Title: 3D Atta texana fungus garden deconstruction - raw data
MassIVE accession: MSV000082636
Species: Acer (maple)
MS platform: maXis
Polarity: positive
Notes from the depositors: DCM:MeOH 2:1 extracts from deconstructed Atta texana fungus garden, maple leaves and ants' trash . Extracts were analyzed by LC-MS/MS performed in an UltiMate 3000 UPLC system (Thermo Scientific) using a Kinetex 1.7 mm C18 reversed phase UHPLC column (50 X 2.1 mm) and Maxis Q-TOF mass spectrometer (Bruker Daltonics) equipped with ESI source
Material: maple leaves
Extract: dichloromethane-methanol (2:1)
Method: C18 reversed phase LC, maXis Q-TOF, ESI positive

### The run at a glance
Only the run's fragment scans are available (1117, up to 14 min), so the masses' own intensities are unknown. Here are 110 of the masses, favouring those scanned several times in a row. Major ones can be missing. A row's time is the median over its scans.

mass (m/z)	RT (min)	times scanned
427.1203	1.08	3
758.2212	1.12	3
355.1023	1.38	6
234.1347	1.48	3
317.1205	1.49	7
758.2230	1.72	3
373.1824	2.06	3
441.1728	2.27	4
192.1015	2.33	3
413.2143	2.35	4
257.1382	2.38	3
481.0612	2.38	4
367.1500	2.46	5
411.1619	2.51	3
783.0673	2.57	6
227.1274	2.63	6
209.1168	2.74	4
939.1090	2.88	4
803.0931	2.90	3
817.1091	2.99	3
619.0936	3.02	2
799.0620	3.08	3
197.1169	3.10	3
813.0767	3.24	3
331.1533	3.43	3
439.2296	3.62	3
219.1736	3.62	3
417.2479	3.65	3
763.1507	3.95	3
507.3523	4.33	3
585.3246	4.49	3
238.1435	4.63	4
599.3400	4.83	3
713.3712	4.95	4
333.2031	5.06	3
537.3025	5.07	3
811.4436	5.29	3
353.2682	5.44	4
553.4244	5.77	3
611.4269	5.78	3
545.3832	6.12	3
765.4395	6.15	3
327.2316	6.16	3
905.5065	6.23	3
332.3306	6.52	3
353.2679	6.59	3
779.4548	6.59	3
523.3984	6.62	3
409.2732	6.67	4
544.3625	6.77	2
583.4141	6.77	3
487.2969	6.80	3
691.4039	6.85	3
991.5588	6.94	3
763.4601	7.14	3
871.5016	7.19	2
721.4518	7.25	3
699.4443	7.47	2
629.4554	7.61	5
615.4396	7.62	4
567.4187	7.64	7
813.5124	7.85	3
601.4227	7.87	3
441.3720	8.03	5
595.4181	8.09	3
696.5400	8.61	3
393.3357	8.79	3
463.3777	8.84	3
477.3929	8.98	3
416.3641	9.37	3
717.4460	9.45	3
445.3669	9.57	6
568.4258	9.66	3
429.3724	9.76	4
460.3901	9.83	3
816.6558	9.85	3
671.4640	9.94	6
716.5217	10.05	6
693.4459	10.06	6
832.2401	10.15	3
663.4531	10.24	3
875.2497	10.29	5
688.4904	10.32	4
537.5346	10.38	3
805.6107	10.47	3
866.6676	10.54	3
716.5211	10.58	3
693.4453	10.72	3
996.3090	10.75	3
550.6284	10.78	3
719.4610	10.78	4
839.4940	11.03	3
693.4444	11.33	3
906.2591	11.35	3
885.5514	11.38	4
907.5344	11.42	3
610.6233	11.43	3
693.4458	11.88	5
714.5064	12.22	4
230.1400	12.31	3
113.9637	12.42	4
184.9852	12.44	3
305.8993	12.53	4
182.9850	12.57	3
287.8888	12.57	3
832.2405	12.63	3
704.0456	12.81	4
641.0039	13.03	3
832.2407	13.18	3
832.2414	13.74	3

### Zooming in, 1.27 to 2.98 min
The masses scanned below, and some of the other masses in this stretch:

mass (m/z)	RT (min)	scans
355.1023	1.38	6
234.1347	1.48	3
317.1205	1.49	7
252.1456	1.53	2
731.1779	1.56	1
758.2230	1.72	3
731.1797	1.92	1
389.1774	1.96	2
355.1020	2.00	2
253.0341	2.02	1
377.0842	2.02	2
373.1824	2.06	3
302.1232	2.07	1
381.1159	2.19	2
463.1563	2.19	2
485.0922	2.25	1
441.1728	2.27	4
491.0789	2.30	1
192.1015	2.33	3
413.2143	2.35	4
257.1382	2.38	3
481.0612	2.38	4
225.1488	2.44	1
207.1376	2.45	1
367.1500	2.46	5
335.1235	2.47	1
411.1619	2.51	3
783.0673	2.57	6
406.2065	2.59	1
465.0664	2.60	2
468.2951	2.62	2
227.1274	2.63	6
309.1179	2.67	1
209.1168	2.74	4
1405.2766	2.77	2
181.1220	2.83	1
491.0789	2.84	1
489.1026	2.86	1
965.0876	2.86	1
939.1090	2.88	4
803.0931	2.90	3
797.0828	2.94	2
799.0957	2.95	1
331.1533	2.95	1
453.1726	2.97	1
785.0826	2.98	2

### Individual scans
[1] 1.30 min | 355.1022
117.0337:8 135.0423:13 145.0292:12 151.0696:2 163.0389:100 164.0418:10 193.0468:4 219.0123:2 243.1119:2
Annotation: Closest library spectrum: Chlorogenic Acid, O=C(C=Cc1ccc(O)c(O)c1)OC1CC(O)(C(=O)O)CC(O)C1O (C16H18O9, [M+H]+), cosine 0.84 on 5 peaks; too weak to name it.

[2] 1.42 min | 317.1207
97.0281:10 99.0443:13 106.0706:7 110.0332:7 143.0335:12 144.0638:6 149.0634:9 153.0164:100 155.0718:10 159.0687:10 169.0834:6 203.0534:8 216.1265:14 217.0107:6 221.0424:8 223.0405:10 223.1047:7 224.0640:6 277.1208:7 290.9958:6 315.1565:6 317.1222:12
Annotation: Ion formula probably C12H22NaO8+. The call may need more than this one scan. (p = 0.76).
Annotated peaks:
  97.0281: C5H5O2+
  99.0443: C5H7O2+
  143.0335: C6H7O4+
  153.0164: C5H6NaO4+
  169.0834: C7H14NaO3+
  317.1222: C12H22NaO8+ (precursor)

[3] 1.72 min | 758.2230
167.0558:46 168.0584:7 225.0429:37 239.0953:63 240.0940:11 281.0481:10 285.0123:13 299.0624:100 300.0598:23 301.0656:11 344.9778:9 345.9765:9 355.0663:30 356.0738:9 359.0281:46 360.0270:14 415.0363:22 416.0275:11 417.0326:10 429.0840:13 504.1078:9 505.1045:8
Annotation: Reads as siloxane background ion. (p = 0.95)

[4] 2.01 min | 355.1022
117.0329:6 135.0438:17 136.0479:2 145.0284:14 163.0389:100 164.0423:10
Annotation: Neutral formula C16H18O9 ([M+H]+); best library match Chlorogenic Acid, SMILES O=C(C=Cc1ccc(O)c(O)c1)OC1CC(O)(C(=O)O)CC(O)C1O. Could also be Cryptochlorogenic acid (O=C(C=Cc1ccc(O)c(O)c1)OC1C(O)CC(O)(C(=O)O)CC1O). (Organic oxygen compounds / Organooxygen compounds).
Annotated peaks:
  117.0329: C8H5O+
  135.0438: C8H7O2+
  145.0284: C9H5O2+
  163.0389: C9H7O3+

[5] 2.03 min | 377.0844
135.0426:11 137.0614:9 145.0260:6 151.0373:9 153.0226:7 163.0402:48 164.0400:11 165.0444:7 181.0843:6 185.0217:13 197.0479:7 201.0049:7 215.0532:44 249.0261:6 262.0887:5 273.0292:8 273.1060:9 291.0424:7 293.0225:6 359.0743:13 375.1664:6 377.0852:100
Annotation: Elutes with scan 4, and together they fit one molecule, C16H18O9, as [M+H]+ there and [M+Na]+ here. That would make the ion C16H18NaO9+.

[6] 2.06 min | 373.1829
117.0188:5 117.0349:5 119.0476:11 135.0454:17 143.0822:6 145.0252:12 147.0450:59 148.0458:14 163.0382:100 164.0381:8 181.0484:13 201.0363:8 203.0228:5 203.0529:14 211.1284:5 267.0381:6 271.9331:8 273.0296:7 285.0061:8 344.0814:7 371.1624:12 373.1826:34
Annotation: Ion formula probably C16H30NaO8+. The call may need more than this one scan. (p = 0.57).
Annotated peaks:
  117.0188: C4H5O4+
  163.0382: C9H7O3+
  181.0484: C9H9O4+
  201.0363: C6H10NaO6+
  203.0529: C6H12NaO6+
  373.1826: C16H30NaO8+ (precursor)

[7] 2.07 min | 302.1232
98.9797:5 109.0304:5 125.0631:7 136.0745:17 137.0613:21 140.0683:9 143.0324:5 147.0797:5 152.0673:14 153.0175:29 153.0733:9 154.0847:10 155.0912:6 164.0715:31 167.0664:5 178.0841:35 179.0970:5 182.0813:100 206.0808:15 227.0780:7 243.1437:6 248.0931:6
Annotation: Likely formula C13H19NO7 ([M+H]+, ion C13H20NO7+). (p = 0.76).
Annotated peaks:
  147.0797: C10H11O+
  153.0175: C7H5O4+
  182.0813: C9H12NO3+
  206.0808: C11H12NO3+

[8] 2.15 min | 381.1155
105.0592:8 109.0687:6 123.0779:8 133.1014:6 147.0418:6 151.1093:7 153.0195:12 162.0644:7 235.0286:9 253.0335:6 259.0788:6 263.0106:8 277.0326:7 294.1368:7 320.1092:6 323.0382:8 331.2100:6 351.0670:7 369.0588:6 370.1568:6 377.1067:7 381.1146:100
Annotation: Ion formula probably C16H22NaO9+. (p = 0.61).
Annotated peaks:
  123.0779: C6H12NaO+
  133.1014: C10H13+
  147.0418: C7H8NaO2+
  151.1093: C8H16NaO+
  253.0335: C11H9O7+
  259.0788: C9H16NaO7+
  320.1092: C13H20O9+•
  323.0382: C12H12NaO9+ (C4H10 lost)
  351.0670: C14H16NaO9+ (C2H6 lost)
  381.1146: C16H22NaO9+ (precursor)

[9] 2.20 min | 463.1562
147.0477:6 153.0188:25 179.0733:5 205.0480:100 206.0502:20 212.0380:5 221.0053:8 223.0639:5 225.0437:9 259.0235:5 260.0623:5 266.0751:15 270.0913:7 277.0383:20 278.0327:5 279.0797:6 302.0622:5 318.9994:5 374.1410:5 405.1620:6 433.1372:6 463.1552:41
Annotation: Ion formula probably C21H28NaO10+. A better scan would help confirm this.

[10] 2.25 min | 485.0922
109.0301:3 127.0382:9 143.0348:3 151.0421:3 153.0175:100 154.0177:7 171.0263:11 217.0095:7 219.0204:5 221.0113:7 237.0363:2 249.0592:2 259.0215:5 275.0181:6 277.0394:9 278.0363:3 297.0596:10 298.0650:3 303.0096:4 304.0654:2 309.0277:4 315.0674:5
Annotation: Likely formula C20H20O14 ([M+H]+, ion C20H21O14+). (p = 0.83). Class: Benzene and substituted derivatives.
Structure candidates for C20H20O14 [M+H]+, most likely first:
  O=C(OCC1OC(OC(=O)c2cc(O)c(O)c(O)c2)C(O)C(O)C1O)c1cc(O)c(O)c(O)c1 (0.30)
  O=C(OCC1OC(O)C(O)C(OC(=O)c2cc(O)c(O)c(O)c2)C1O)c1cc(O)c(O)c(O)c1 (0.07)
  Hamamelitannin, O=C(OCC1OC(O)C(O)(COC(=O)c2cc(O)c(O)c(O)c2)C1O)c1cc(O)c(O)c(O)c1 (0.05)
  none of these (0.58)
Annotated peaks:
  127.0382: C6H7O3+
  153.0175: C7H5O4+
  275.0181: C13H7O7+
  297.0596: C13H13O8+

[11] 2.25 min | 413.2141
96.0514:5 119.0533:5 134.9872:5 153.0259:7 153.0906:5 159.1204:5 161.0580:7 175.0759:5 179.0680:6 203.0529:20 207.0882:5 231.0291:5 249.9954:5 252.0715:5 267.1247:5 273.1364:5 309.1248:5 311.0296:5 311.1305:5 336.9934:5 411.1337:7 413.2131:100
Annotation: Ion formula probably C19H34NaO8+.

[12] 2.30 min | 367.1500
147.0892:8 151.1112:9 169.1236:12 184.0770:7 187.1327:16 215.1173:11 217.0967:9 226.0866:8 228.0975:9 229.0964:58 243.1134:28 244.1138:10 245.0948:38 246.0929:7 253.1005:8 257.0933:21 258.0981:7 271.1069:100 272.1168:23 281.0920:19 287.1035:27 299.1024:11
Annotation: Likely formula C17H22N2O7 ([M+H]+, ion C17H23N2O7+). (p = 0.79).
Annotated peaks:
  151.1112: C10H15O+
  187.1327: C10H19O3+
  215.1173: C13H15N2O+
  217.0967: C12H13N2O2+
  226.0866: C14H12NO2+
  229.0964: C13H13N2O2+
  243.1134: C14H15N2O2+
  271.1069: C15H15N2O3+
  281.0920: C16H13N2O3+
  287.1035: C15H15N2O4+
  299.1024: C16H15N2O4+

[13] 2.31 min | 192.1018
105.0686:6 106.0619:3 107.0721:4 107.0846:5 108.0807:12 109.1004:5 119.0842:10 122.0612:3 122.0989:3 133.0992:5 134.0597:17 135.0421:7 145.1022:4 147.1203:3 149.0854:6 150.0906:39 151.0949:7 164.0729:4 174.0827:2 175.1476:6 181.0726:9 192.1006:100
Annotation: The ion is C11H14NO2+. A better scan would help confirm this. (p = 0.97).
Annotated peaks:
  107.0721: C7H9N+•
  107.0846: C8H11+ (C3H3NO2 lost)
  108.0807: C7H10N+ (C4H4O2 lost)
  109.1004: C8H13+ (C3HNO2 lost)
  134.0597: C8H8NO+ (C3H6O lost)
  150.0906: C9H12NO+ (C2H2O lost)
  192.1006: C11H14NO2+ (precursor)

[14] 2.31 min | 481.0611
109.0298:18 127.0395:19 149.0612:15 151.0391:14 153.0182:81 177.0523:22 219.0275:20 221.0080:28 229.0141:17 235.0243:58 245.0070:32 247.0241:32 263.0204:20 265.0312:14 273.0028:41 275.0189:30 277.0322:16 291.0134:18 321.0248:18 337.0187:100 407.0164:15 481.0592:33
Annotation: Ion formula probably C20H17O14+. (p = 0.59).
Annotated peaks:
  127.0395: C6H7O3+
  151.0391: C8H7O3+
  153.0182: C7H5O4+
  219.0275: C11H7O5+
  235.0243: C11H7O6+
  247.0241: C12H7O6+
  275.0189: C13H7O7+
  291.0134: C13H7O8+
  321.0248: C14H9O9+
  337.0187: C14H9O10+
  481.0592: C20H17O14+ (precursor)

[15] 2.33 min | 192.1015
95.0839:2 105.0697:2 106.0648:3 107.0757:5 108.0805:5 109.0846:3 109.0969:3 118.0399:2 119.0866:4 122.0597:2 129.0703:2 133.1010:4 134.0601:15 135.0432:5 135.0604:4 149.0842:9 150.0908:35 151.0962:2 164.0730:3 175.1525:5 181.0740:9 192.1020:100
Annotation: The ion is C11H14NO2+. A better scan would help confirm this. (p = 0.97).
Annotated peaks:
  105.0697: C8H9+ (C3H5NO2 lost)
  106.0648: C7H8N+ (C4H6O2 lost)
  108.0805: C7H10N+ (C4H4O2 lost)
  122.0597: C7H8NO+ (C4H6O lost)
  129.0703: C10H9+ (CH5NO2 lost)
  133.1010: C10H13+ (CHNO2 lost)
  134.0601: C8H8NO+ (C3H6O lost)
  135.0432: C8H7O2+ (C3H7N lost)
  149.0842: C9H11NO+•
  150.0908: C9H12NO+ (C2H2O lost)
  192.1020: C11H14NO2+ (precursor)

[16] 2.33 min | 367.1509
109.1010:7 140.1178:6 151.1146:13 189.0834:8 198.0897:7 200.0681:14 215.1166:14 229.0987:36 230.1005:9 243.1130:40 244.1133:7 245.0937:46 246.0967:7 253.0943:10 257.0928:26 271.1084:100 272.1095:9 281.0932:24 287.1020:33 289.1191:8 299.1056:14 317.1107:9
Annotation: Likely formula C17H22N2O7 ([M+H]+, ion C17H23N2O7+). (p = 0.79).
Annotated peaks:
  109.1010: C8H13+
  200.0681: C9H12O5+•
  243.1130: C14H15N2O2+
  257.0928: C14H13N2O3+
  271.1084: C15H15N2O3+
  287.1020: C15H15N2O4+
  289.1191: C15H17N2O4+ (C2H6O3 lost)

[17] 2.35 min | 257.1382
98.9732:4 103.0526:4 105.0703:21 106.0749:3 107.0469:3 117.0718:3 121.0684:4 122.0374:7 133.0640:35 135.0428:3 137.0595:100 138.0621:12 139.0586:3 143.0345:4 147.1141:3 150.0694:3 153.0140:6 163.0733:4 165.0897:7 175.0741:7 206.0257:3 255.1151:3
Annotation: Likely formula C13H20O5 ([M+H]+, ion C13H21O5+). (p = 0.89). Class: Phenol ethers. A better scan would help confirm this.
Structure candidates for C13H20O5 [M+H]+, most likely first:
  2-[4-(3-Hydroxypropyl)-2-methoxyphenoxy]-1,3-propanediol, COc1cc(CCCO)ccc1OC(CO)CO (0.18)
  none of these (0.82)
Annotated peaks:
  105.0703: C8H9+
  133.0640: C9H9O+
  137.0595: C8H9O2+

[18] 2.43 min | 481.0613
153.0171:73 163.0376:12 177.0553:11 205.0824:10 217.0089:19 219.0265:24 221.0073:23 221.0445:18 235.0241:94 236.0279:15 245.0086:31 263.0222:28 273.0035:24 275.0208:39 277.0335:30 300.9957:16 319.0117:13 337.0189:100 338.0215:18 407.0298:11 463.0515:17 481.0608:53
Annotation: Ion formula probably C20H17O14+. (p = 0.59).
Annotated peaks:
  153.0171: C7H5O4+
  177.0553: C10H9O3+
  221.0445: C11H9O5+
  235.0241: C11H7O6+
  277.0335: C13H9O7+
  337.0189: C14H9O10+
  463.0515: C20H15O13+ (H2O lost)
  481.0608: C20H17O14+ (precursor)

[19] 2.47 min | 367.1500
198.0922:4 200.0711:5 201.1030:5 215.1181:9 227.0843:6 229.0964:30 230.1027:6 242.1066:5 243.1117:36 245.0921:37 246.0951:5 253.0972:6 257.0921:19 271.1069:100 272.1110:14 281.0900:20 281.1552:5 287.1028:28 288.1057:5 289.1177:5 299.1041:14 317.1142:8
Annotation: Likely formula C17H22N2O7 ([M+H]+, ion C17H23N2O7+). (p = 0.81).
Annotated peaks:
  200.0711: C12H10NO2+
  215.1181: C13H15N2O+
  229.0964: C13H13N2O2+
  230.1027: C10H16NO5+
  243.1117: C14H15N2O2+
  245.0921: C13H13N2O3+
  253.0972: C15H13N2O2+
  257.0921: C14H13N2O3+
  271.1069: C15H15N2O3+
  281.0900: C13H15NO6+•
  287.1028: C15H15N2O4+
  289.1177: C15H17N2O4+ (C2H6O3 lost)
  317.1142: C16H17N2O5+

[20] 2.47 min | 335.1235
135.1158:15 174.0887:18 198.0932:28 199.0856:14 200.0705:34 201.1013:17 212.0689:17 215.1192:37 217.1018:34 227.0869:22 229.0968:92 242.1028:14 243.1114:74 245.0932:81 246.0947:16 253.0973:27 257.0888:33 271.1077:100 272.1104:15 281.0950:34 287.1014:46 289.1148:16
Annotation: Neutral losses: CH2O2 + H2O to 271.1077.

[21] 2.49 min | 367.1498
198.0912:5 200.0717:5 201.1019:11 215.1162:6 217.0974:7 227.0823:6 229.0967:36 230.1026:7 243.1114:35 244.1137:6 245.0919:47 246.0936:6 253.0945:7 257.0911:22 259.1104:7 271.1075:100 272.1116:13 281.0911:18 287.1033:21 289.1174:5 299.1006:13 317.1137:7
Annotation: Likely formula C17H22N2O7 ([M+H]+, ion C17H23N2O7+). (p = 0.81).
Annotated peaks:
  198.0912: C13H12NO+
  201.1019: C12H13N2O+
  217.0974: C12H13N2O2+
  229.0967: C13H13N2O2+
  243.1114: C14H15N2O2+
  245.0919: C13H13N2O3+
  257.0911: C14H13N2O3+
  271.1075: C15H15N2O3+
  281.0911: C16H13N2O3+
  287.1033: C15H15N2O4+
  289.1174: C15H17N2O4+ (C2H6O3 lost)
  299.1006: C13H17NO7+•
  317.1137: C16H17N2O5+

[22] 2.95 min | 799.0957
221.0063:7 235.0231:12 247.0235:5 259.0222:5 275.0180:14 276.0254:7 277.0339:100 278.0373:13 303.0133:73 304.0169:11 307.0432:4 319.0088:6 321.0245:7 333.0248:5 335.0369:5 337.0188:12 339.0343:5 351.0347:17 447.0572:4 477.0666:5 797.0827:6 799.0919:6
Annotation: Likely formula C35H26O22 ([M+H]+, ion C35H27O22+). (p = 0.77). Class: Tannins.
Annotated peaks:
  235.0231: C11H7O6+
  247.0235: C12H7O6+
  259.0222: C13H7O6+
  275.0180: C13H7O7+
  277.0339: C13H9O7+
  307.0432: C14H11O8+
  321.0245: C14H9O9+
  333.0248: C15H9O9+
  337.0188: C14H9O10+
  339.0343: C14H11O10+
  351.0347: C15H11O10+
  447.0572: C20H15O12+
  477.0666: C21H17O13+
  799.0919: C35H27O22+ (precursor)

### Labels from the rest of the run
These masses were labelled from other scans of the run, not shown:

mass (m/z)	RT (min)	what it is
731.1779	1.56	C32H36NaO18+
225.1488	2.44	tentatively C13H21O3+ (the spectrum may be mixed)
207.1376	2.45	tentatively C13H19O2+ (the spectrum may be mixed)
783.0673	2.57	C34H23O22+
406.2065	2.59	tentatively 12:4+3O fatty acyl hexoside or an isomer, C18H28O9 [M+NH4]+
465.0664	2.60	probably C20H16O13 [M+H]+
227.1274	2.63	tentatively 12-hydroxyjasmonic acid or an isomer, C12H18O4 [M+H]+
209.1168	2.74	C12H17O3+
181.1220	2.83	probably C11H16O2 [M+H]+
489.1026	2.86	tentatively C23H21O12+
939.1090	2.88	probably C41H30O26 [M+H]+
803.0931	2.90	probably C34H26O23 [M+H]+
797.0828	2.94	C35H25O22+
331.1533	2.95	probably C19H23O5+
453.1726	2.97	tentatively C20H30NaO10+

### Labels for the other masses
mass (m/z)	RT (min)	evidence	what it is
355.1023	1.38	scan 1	not assigned
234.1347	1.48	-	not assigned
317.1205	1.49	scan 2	tentatively C12H22NaO8+
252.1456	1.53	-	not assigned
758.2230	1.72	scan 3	probably a siloxane background ion
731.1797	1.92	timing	probably [2M+Na]+ of the molecule that gives 355.1020 (putatively Chlorogenic Acid or an isomer)
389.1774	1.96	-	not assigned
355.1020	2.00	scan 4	putatively Chlorogenic Acid or an isomer, C16H18O9 [M+H]+
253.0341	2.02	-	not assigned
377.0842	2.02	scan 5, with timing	probably [M+Na]+ of the molecule that gives 355.1020 (putatively Chlorogenic Acid or an isomer)
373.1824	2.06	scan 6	tentatively C16H30NaO8+
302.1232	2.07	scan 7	probably C13H19NO7 [M+H]+
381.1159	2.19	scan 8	tentatively C16H22NaO9+
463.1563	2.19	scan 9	tentatively C21H28NaO10+
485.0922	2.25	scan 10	probably C20H20O14 [M+H]+
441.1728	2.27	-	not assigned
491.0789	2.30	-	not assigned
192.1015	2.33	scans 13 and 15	probably C11H14NO2+
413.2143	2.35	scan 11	tentatively C19H34NaO8+
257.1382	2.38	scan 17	probably C13H20O5 [M+H]+
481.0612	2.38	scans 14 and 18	tentatively C20H17O14+
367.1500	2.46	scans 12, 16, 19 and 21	probably C17H22N2O7 [M+H]+
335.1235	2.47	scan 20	not assigned
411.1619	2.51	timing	probably [M+Na]+ of the molecule that gives 406.2065 (tentatively 12:4+3O fatty acyl hexoside or an isomer)
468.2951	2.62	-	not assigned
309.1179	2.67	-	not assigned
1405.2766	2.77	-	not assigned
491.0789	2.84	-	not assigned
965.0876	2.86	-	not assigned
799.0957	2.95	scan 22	probably C35H26O22 [M+H]+
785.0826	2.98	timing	probably [M+H-H2O]+ of the molecule that gives 803.0931 (C34H26O23)

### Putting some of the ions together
- At 2.00 min, 3 masses probably come from one molecule, putatively Chlorogenic Acid or an isomer (C16H18O9): 355.1020 [M+H]+, 377.0842 [M+Na]+ and 731.1797 [2M+Na]+.
- At 2.59 min, 2 masses probably come from one molecule, tentatively 12:4+3O fatty acyl hexoside or an isomer (C18H28O9): 406.2065 [M+NH4]+ and 411.1619 [M+Na]+.
- At 2.90 min, 2 masses probably come from one molecule, C34H26O23: 803.0931 [M+H]+ and 785.0826 [M+H-H2O]+.